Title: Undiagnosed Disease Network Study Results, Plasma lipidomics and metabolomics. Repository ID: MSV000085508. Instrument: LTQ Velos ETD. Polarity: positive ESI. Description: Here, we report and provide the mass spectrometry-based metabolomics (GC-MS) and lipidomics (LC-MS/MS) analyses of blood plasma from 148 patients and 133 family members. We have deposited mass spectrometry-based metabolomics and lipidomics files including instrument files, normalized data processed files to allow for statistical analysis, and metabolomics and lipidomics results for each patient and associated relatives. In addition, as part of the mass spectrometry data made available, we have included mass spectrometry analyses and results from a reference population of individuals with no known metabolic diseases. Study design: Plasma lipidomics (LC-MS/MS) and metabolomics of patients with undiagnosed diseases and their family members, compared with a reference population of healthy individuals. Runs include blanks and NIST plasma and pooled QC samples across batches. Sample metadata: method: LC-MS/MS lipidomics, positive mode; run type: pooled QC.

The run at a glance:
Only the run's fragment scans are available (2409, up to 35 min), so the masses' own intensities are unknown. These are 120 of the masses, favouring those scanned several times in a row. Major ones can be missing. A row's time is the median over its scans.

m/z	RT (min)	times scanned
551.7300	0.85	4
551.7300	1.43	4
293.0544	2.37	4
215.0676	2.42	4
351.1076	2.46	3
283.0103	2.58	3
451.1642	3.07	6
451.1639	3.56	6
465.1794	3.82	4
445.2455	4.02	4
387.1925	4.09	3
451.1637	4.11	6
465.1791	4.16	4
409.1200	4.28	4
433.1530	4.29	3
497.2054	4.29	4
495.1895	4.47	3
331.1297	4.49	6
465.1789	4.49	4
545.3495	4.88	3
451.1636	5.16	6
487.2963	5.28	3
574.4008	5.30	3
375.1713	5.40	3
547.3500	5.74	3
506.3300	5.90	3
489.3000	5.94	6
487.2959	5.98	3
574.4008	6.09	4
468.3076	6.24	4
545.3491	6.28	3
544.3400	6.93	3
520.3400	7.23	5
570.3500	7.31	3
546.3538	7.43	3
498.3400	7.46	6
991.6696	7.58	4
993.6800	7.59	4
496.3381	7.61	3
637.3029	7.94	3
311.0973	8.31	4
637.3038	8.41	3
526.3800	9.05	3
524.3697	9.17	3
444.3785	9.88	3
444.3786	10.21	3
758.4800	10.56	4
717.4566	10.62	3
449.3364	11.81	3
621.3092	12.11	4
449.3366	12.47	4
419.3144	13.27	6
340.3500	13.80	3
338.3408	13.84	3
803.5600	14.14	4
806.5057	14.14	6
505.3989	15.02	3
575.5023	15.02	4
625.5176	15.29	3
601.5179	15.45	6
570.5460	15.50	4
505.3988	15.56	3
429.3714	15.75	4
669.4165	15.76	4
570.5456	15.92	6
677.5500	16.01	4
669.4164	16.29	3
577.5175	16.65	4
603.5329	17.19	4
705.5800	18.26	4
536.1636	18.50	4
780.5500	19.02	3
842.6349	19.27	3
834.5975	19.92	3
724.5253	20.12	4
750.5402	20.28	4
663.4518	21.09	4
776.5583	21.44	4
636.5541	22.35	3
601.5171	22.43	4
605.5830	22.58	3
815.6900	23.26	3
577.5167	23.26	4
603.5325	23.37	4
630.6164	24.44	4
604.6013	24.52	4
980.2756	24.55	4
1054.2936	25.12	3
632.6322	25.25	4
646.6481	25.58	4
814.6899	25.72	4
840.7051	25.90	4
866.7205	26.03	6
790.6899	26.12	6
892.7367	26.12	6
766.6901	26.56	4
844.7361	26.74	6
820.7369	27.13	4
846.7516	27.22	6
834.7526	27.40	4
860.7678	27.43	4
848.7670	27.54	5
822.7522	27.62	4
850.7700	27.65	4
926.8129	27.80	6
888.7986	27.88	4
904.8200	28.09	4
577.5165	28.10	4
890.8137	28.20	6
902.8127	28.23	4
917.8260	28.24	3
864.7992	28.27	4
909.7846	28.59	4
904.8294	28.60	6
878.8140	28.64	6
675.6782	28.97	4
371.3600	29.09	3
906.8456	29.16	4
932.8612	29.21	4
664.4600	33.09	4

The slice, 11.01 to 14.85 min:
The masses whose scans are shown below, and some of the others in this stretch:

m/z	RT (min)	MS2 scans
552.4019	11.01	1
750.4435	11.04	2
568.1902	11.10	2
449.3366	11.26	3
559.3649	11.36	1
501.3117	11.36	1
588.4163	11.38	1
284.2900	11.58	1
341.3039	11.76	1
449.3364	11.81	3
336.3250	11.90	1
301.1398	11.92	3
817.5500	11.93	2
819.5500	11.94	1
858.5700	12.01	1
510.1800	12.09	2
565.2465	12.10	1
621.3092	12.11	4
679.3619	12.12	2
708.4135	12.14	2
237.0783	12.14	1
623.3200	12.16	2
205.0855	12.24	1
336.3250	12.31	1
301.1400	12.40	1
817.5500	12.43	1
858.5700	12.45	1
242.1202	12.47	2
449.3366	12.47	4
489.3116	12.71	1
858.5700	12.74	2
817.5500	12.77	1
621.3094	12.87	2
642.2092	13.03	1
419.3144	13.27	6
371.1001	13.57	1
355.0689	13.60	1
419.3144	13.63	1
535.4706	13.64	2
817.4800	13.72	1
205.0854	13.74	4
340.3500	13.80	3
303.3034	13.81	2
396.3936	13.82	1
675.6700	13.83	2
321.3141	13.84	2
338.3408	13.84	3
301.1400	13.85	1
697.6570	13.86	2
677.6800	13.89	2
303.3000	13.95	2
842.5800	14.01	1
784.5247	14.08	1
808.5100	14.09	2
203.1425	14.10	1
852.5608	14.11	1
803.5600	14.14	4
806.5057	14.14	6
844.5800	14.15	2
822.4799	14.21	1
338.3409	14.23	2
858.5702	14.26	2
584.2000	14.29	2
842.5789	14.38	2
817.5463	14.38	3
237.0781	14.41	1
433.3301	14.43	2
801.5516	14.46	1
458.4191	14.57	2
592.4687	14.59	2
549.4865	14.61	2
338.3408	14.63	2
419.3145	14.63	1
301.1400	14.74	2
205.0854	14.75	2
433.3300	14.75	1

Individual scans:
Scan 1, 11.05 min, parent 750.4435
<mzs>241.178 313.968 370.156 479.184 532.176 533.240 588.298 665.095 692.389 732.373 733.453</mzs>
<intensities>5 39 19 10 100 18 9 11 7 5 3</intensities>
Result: Tentative composition C44H61N3NaO6+. This scan alone may not settle the call. Much of the strong signal is not assigned to this ion.

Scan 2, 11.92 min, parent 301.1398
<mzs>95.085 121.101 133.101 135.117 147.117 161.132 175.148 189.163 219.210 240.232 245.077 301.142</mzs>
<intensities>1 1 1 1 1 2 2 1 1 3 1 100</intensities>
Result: Tentative composition C16H22NaO4+. Estimated probability 0.70.
Assigned peaks: 95.085: C7H11+ | 121.101: C9H13+ | 133.101: C10H13+ | 135.117: C10H15+ | 147.117: C11H15+ | 161.132: C12H17+ | 175.148: C13H19+ | 189.163: C14H21+ | 245.077: C12H14NaO4+ | 301.142: precursor

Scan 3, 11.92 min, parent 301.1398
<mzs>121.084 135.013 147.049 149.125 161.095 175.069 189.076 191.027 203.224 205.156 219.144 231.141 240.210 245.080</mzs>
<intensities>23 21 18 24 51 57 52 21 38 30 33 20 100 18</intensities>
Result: Tentative composition C16H22NaO4+.

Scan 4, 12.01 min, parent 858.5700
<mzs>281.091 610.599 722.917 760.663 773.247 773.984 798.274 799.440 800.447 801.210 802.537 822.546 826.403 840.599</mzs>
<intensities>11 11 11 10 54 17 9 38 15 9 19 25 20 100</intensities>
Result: Tentative composition C49H80NO11+. Much of the strong signal is not assigned to this ion.

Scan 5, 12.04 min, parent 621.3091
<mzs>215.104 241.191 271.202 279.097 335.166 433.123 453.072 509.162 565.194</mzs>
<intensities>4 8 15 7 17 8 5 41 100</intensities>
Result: Composition C33H51O7P2+; not identified further. This scan alone may not settle the call. Much of the strong signal is not assigned to this ion.

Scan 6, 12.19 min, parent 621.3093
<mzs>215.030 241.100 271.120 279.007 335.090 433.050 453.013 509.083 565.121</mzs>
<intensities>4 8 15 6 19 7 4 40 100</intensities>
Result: Composition C33H51O7P2+; not identified further. This scan alone may not settle the call. Much of the strong signal is not assigned to this ion.

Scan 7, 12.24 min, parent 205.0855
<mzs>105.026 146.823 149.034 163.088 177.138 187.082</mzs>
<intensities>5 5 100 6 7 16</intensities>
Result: Tentative composition C12H13O3+. This scan alone may not settle the call. Much of the strong signal is not assigned to this ion.

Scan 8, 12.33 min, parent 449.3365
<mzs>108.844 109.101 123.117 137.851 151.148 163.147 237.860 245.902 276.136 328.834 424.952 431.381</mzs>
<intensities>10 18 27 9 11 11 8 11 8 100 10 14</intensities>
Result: Tentative composition C26H45N2O4+. This scan alone may not settle the call.

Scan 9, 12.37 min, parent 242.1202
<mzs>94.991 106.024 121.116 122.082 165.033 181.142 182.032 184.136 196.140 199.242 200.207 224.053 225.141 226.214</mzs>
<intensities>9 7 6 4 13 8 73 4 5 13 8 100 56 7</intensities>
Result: Tentative composition C12H20NO2S+. This scan alone may not settle the call. Much of the strong signal is not assigned to this ion.

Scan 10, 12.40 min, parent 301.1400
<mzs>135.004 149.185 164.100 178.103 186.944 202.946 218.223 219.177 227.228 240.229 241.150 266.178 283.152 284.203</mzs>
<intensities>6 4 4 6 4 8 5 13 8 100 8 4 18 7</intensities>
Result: Composition C16H22NaO4+; not identified further. Another ion of the same compound would help confirm this.

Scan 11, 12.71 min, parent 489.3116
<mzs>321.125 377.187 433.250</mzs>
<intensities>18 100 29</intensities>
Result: Likely formula C29H45O4P ([M+H]+, ion C29H46O4P+). Estimated probability 0.92.
Structure candidates for C29H45O4P [M+H]+, most likely first: bis(2,4-ditert-butylphenyl) methyl phosphate, COP(=O)(Oc1ccc(C(C)(C)C)cc1C(C)(C)C)Oc1ccc(C(C)(C)C)cc1C(C)(C)C, p=0.37 | something else, p=0.63
Assigned peaks: 321.125: C17H22O4P+ | 377.187: C21H30O4P+ | 433.250: C25H38O4P+

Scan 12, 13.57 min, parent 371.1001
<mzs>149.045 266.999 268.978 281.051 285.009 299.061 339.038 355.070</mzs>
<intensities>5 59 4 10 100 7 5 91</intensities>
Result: Likely siloxane background ion. This scan alone may not settle the call. Estimated probability 0.93.

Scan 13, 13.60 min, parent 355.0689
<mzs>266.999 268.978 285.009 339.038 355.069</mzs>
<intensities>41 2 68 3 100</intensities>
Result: Likely siloxane background ion. Estimated probability 0.95.

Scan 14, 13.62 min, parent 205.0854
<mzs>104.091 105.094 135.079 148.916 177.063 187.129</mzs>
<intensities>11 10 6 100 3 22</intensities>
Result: Tentative composition C12H13O3+. This scan alone may not settle the call. Much of the strong signal is not assigned to this ion.

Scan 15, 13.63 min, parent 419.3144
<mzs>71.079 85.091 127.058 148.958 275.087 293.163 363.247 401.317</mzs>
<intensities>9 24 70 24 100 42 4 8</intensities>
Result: Composition C26H43O4+; not identified further. This scan alone may not settle the call. Much of the strong signal is not assigned to this ion.

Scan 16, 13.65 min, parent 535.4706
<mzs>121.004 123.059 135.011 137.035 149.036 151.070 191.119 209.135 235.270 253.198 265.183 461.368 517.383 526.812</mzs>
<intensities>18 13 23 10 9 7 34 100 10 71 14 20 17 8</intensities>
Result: Tentative composition C34H63O4+. This scan alone may not settle the call. Much of the strong signal is not assigned to this ion.

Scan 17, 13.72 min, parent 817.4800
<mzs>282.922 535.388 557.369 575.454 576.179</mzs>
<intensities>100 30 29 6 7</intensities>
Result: Composition C40H75NaO13P+; not identified further. This scan alone may not settle the call. Much of the strong signal is not assigned to this ion.

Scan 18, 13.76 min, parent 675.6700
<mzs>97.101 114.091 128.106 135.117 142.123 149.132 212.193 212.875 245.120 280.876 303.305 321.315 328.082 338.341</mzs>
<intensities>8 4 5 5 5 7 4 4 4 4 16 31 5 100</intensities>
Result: Composition C44H87N2O2+; not identified further. Estimated probability 0.98.
Assigned peaks: 97.101: C7H13+ | 114.091: C6H12NO+ | 128.106: C7H14NO+ | 135.117: C10H15+ | 142.123: C8H16NO+ | 149.132: C11H17+ | 303.305: C22H39+ | 321.315: C22H41O+ | 338.341: C22H44NO+

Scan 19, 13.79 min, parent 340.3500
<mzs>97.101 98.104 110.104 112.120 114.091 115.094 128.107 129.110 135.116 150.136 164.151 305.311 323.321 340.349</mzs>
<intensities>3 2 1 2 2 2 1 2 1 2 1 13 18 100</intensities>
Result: Fragments with one fitting formula: 135.116 C10H15+, 128.107 C7H14NO+, 114.091 C6H12NO+, 97.101 C7H13+.

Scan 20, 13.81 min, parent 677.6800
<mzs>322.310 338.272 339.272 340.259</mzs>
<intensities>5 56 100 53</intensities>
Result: Tentative composition C44H87N2O2+. The selected precursor is its M+2 isotope peak.

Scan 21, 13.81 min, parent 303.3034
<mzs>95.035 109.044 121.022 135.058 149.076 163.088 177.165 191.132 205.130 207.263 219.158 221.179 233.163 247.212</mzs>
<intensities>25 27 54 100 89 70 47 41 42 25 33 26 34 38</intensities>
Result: Composition C22H39+; not identified further. This scan alone may not settle the call. Much of the strong signal is not assigned to this ion.

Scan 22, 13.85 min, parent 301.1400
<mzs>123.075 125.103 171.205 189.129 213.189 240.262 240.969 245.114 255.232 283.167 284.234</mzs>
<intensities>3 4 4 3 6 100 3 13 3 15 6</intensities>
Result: Composition C16H22NaO4+; not identified further. Another ion of the same compound would help confirm this.

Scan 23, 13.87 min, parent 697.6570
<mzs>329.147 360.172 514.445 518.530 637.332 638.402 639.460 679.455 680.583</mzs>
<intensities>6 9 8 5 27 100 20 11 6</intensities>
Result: Composition C44H86N2NaO2+; not identified further. Another ion of the same compound would help confirm this. Much of the strong signal is not assigned to this ion.

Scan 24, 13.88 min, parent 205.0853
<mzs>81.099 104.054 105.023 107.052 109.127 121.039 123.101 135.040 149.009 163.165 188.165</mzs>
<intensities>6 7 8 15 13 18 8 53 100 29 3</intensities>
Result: Composition C12H13O3+; not identified further. This scan alone may not settle the call. Much of the strong signal is not assigned to this ion.

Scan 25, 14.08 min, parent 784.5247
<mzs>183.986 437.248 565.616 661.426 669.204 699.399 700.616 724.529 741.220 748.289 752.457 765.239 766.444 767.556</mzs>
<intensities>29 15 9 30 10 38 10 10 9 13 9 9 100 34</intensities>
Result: Tentative composition C48H70N3O6+. Another ion of the same compound would help confirm this. Much of the strong signal is not assigned to this ion.

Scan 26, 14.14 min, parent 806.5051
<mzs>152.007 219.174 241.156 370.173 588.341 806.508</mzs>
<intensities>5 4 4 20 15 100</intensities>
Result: [M+Na]+ of C48H69N3O6; a weak lead is CC(C)Cc1cc(Cn2c(=O)n(Cc3cc(CC(C)C)c(O)c(C(C)(C)C)c3)c(=O)n(Cc3cc(CC(C)C)c(O)c(C(C)(C)C)c3)c2=O)cc(C(C)(C)C)c1O or something close to it. Estimated probability 0.51. Likely class: Benzene and substituted derivatives.
Assigned peaks: 152.007: C3H3N3NaO3+ | 219.174: C15H23O+ | 241.156: C15H22NaO+ | 370.173: C18H25N3NaO4+ | 806.508: precursor

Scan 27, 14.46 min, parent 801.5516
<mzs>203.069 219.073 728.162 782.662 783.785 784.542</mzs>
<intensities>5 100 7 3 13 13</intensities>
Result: [M+NH4]+ of C48H69N3O6; a weak lead is Irganox 3114, CC(C)(C)c1cc(Cn2c(=O)n(Cc3cc(C(C)(C)C)c(O)c(C(C)(C)C)c3)c(=O)n(Cc3cc(C(C)(C)C)c(O)c(C(C)(C)C)c3)c2=O)cc(C(C)(C)C)c1O or something close to it. This scan alone may not settle the call. Estimated probability 0.67.
Structure candidates for C48H69N3O6 [M+NH4]+, most likely first: Irganox 3114, CC(C)(C)c1cc(Cn2c(=O)n(Cc3cc(C(C)(C)C)c(O)c(C(C)(C)C)c3)c(=O)n(Cc3cc(C(C)(C)C)c(O)c(C(C)(C)C)c3)c2=O)cc(C(C)(C)C)c1O, p=0.31 | something else, p=0.69
Assigned peaks: 219.073: C6H11N4O5+

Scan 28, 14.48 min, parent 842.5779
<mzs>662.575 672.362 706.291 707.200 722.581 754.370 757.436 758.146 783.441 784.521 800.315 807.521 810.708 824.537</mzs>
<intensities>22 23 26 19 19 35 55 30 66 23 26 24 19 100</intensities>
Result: Tentative composition C50H76N5O6+. Another ion of the same compound would help confirm this.

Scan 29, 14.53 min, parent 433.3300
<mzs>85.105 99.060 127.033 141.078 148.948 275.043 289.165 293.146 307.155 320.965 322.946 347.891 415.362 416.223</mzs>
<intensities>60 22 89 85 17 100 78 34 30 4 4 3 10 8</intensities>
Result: Tentative composition C27H45O4+. This scan alone may not settle the call. Much of the strong signal is not assigned to this ion.

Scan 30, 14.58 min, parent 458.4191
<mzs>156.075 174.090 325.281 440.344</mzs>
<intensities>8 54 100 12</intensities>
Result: Composition C27H56NO4+; not identified further. This scan alone may not settle the call. Much of the strong signal is not assigned to this ion.

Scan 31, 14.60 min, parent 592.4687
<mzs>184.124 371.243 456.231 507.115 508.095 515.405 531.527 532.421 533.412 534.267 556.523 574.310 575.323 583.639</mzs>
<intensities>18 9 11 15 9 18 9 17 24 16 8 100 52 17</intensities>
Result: Composition C32H67NO6P+; not identified further. This scan alone may not settle the call. Much of the strong signal is not assigned to this ion.

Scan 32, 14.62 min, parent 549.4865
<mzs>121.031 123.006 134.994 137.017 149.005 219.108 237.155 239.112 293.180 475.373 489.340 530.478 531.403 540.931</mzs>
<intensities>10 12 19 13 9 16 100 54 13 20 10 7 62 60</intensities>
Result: Composition C35H65O4+; not identified further. This scan alone may not settle the call. Much of the strong signal is not assigned to this ion.

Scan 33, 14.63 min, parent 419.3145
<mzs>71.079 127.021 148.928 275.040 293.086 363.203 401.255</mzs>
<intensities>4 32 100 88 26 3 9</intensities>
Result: Tentative composition C26H43O4+. This scan alone may not settle the call. Much of the strong signal is not assigned to this ion.

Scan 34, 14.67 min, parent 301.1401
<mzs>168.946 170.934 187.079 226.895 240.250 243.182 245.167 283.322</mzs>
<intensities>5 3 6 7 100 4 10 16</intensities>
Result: Composition C16H22NaO4+; not identified further. Another ion of the same compound would help confirm this.

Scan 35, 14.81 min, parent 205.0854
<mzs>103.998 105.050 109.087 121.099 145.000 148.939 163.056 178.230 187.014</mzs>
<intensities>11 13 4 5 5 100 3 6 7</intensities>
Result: Tentative composition C12H13O3+. This scan alone may not settle the call. Much of the strong signal is not assigned to this ion.

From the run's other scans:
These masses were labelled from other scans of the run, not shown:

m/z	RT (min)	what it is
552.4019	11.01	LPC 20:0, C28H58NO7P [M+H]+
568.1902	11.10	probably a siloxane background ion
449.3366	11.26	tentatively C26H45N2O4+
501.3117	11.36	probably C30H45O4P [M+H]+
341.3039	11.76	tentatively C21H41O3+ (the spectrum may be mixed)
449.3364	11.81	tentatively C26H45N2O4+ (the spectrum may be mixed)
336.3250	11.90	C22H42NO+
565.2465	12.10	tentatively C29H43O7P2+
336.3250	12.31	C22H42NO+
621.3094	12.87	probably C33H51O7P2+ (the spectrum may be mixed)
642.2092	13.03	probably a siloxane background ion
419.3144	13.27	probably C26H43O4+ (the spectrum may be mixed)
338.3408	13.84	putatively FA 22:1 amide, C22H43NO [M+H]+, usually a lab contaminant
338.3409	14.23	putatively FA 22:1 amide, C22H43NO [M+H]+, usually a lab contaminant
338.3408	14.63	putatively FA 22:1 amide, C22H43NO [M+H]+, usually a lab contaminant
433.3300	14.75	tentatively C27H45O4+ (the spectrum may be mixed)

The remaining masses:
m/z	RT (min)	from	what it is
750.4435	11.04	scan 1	tentatively C44H61N3NaO6+ (the spectrum may be mixed)
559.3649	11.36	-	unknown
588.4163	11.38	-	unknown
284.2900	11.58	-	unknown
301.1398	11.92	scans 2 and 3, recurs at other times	tentatively C16H22NaO4+ (perhaps background, or a peak's tail)
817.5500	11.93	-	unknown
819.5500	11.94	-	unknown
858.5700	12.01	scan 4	tentatively C49H80NO11+ (the spectrum may be mixed)
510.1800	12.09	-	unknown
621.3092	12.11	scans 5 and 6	probably C33H51O7P2+ (the spectrum may be mixed)
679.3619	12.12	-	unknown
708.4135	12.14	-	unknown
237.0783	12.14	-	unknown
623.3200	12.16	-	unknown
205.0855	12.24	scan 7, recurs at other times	tentatively C12H13O3+ (the spectrum may be mixed) (perhaps background, or a peak's tail)
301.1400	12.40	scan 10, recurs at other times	probably C16H22NaO4+ (perhaps background, or a peak's tail)
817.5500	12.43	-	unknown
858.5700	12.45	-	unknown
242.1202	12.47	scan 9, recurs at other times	tentatively C12H20NO2S+ (the spectrum may be mixed) (perhaps background, or a peak's tail)
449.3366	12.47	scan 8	tentatively C26H45N2O4+
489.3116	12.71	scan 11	probably C29H45O4P [M+H]+
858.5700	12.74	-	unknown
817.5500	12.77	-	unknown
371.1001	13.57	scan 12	probably a siloxane background ion
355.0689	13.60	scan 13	probably a siloxane background ion
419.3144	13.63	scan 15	probably C26H43O4+ (the spectrum may be mixed)
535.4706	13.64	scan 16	tentatively C34H63O4+ (the spectrum may be mixed)
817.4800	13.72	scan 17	probably C40H75NaO13P+ (the spectrum may be mixed)
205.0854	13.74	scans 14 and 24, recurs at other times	tentatively C12H13O3+ (the spectrum may be mixed) (perhaps background, or a peak's tail)
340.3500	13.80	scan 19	unknown
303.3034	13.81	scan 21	probably C22H39+ (the spectrum may be mixed)
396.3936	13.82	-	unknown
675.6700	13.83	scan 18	C44H87N2O2+
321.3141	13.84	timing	probably [M+H-NH3]+ of the molecule that gives 338.3408 (putatively FA 22:1 amide), usually a lab contaminant
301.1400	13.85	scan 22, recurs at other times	probably C16H22NaO4+ (perhaps background, or a peak's tail)
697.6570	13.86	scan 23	probably C44H86N2NaO2+ (the spectrum may be mixed)
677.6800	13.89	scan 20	perhaps an isotope peak of C44H87N2O2+
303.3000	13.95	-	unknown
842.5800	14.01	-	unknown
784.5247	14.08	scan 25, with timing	probably [M+H]+ of the molecule that gives 806.5057 (C48H69N3O6), usually a lab contaminant
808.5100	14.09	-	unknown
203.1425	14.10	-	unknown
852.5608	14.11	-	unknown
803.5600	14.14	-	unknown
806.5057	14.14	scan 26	tentatively CC(C)Cc1cc(Cn2c(=O)n(Cc3cc(CC(C)C)c(O)c(C(C)(C)C)c3)c(=O)n(Cc3cc(CC(C)C)c(O)c(C(C)(C)C)c3)c2=O)cc(C(C)(C)C)c1O or an isomer, C48H69N3O6 [M+Na]+, usually a lab contaminant
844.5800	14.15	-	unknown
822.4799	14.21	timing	probably [M+K]+ of the molecule that gives 806.5057 (C48H69N3O6), usually a lab contaminant
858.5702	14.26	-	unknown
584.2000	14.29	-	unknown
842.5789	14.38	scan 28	tentatively C50H76N5O6+
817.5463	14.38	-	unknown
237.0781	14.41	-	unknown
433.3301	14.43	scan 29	tentatively C27H45O4+ (the spectrum may be mixed)
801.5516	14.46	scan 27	tentatively Irganox 3114 or an isomer, C48H69N3O6 [M+NH4]+, usually a lab contaminant
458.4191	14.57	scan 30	probably C27H56NO4+ (the spectrum may be mixed)
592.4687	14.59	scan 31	probably C32H67NO6P+ (the spectrum may be mixed)
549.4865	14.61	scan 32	probably C35H65O4+ (the spectrum may be mixed)
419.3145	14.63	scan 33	tentatively C26H43O4+ (the spectrum may be mixed)
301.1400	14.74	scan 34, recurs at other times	probably C16H22NaO4+ (perhaps background, or a peak's tail)
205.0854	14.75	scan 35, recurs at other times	tentatively C12H13O3+ (the spectrum may be mixed) (perhaps background, or a peak's tail)

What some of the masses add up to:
- At 13.84 min, 2 masses probably come from one molecule, putatively FA 22:1 amide (C22H43NO), usually a lab contaminant: 338.3408 [M+H]+ and 321.3141 [M+H-NH3]+.
- At 14.14 min, 3 masses probably come from one molecule, tentatively CC(C)Cc1cc(Cn2c(=O)n(Cc3cc(CC(C)C)c(O)c(C(C)(C)C)c3)c(=O)n(Cc3cc(CC(C)C)c(O)c(C(C)(C)C)c3)c2=O)cc(C(C)(C)C)c1O or an isomer (C48H69N3O6), usually a lab contaminant: 806.5057 [M+Na]+, 784.5247 [M+H]+ and 822.4799 [M+K]+.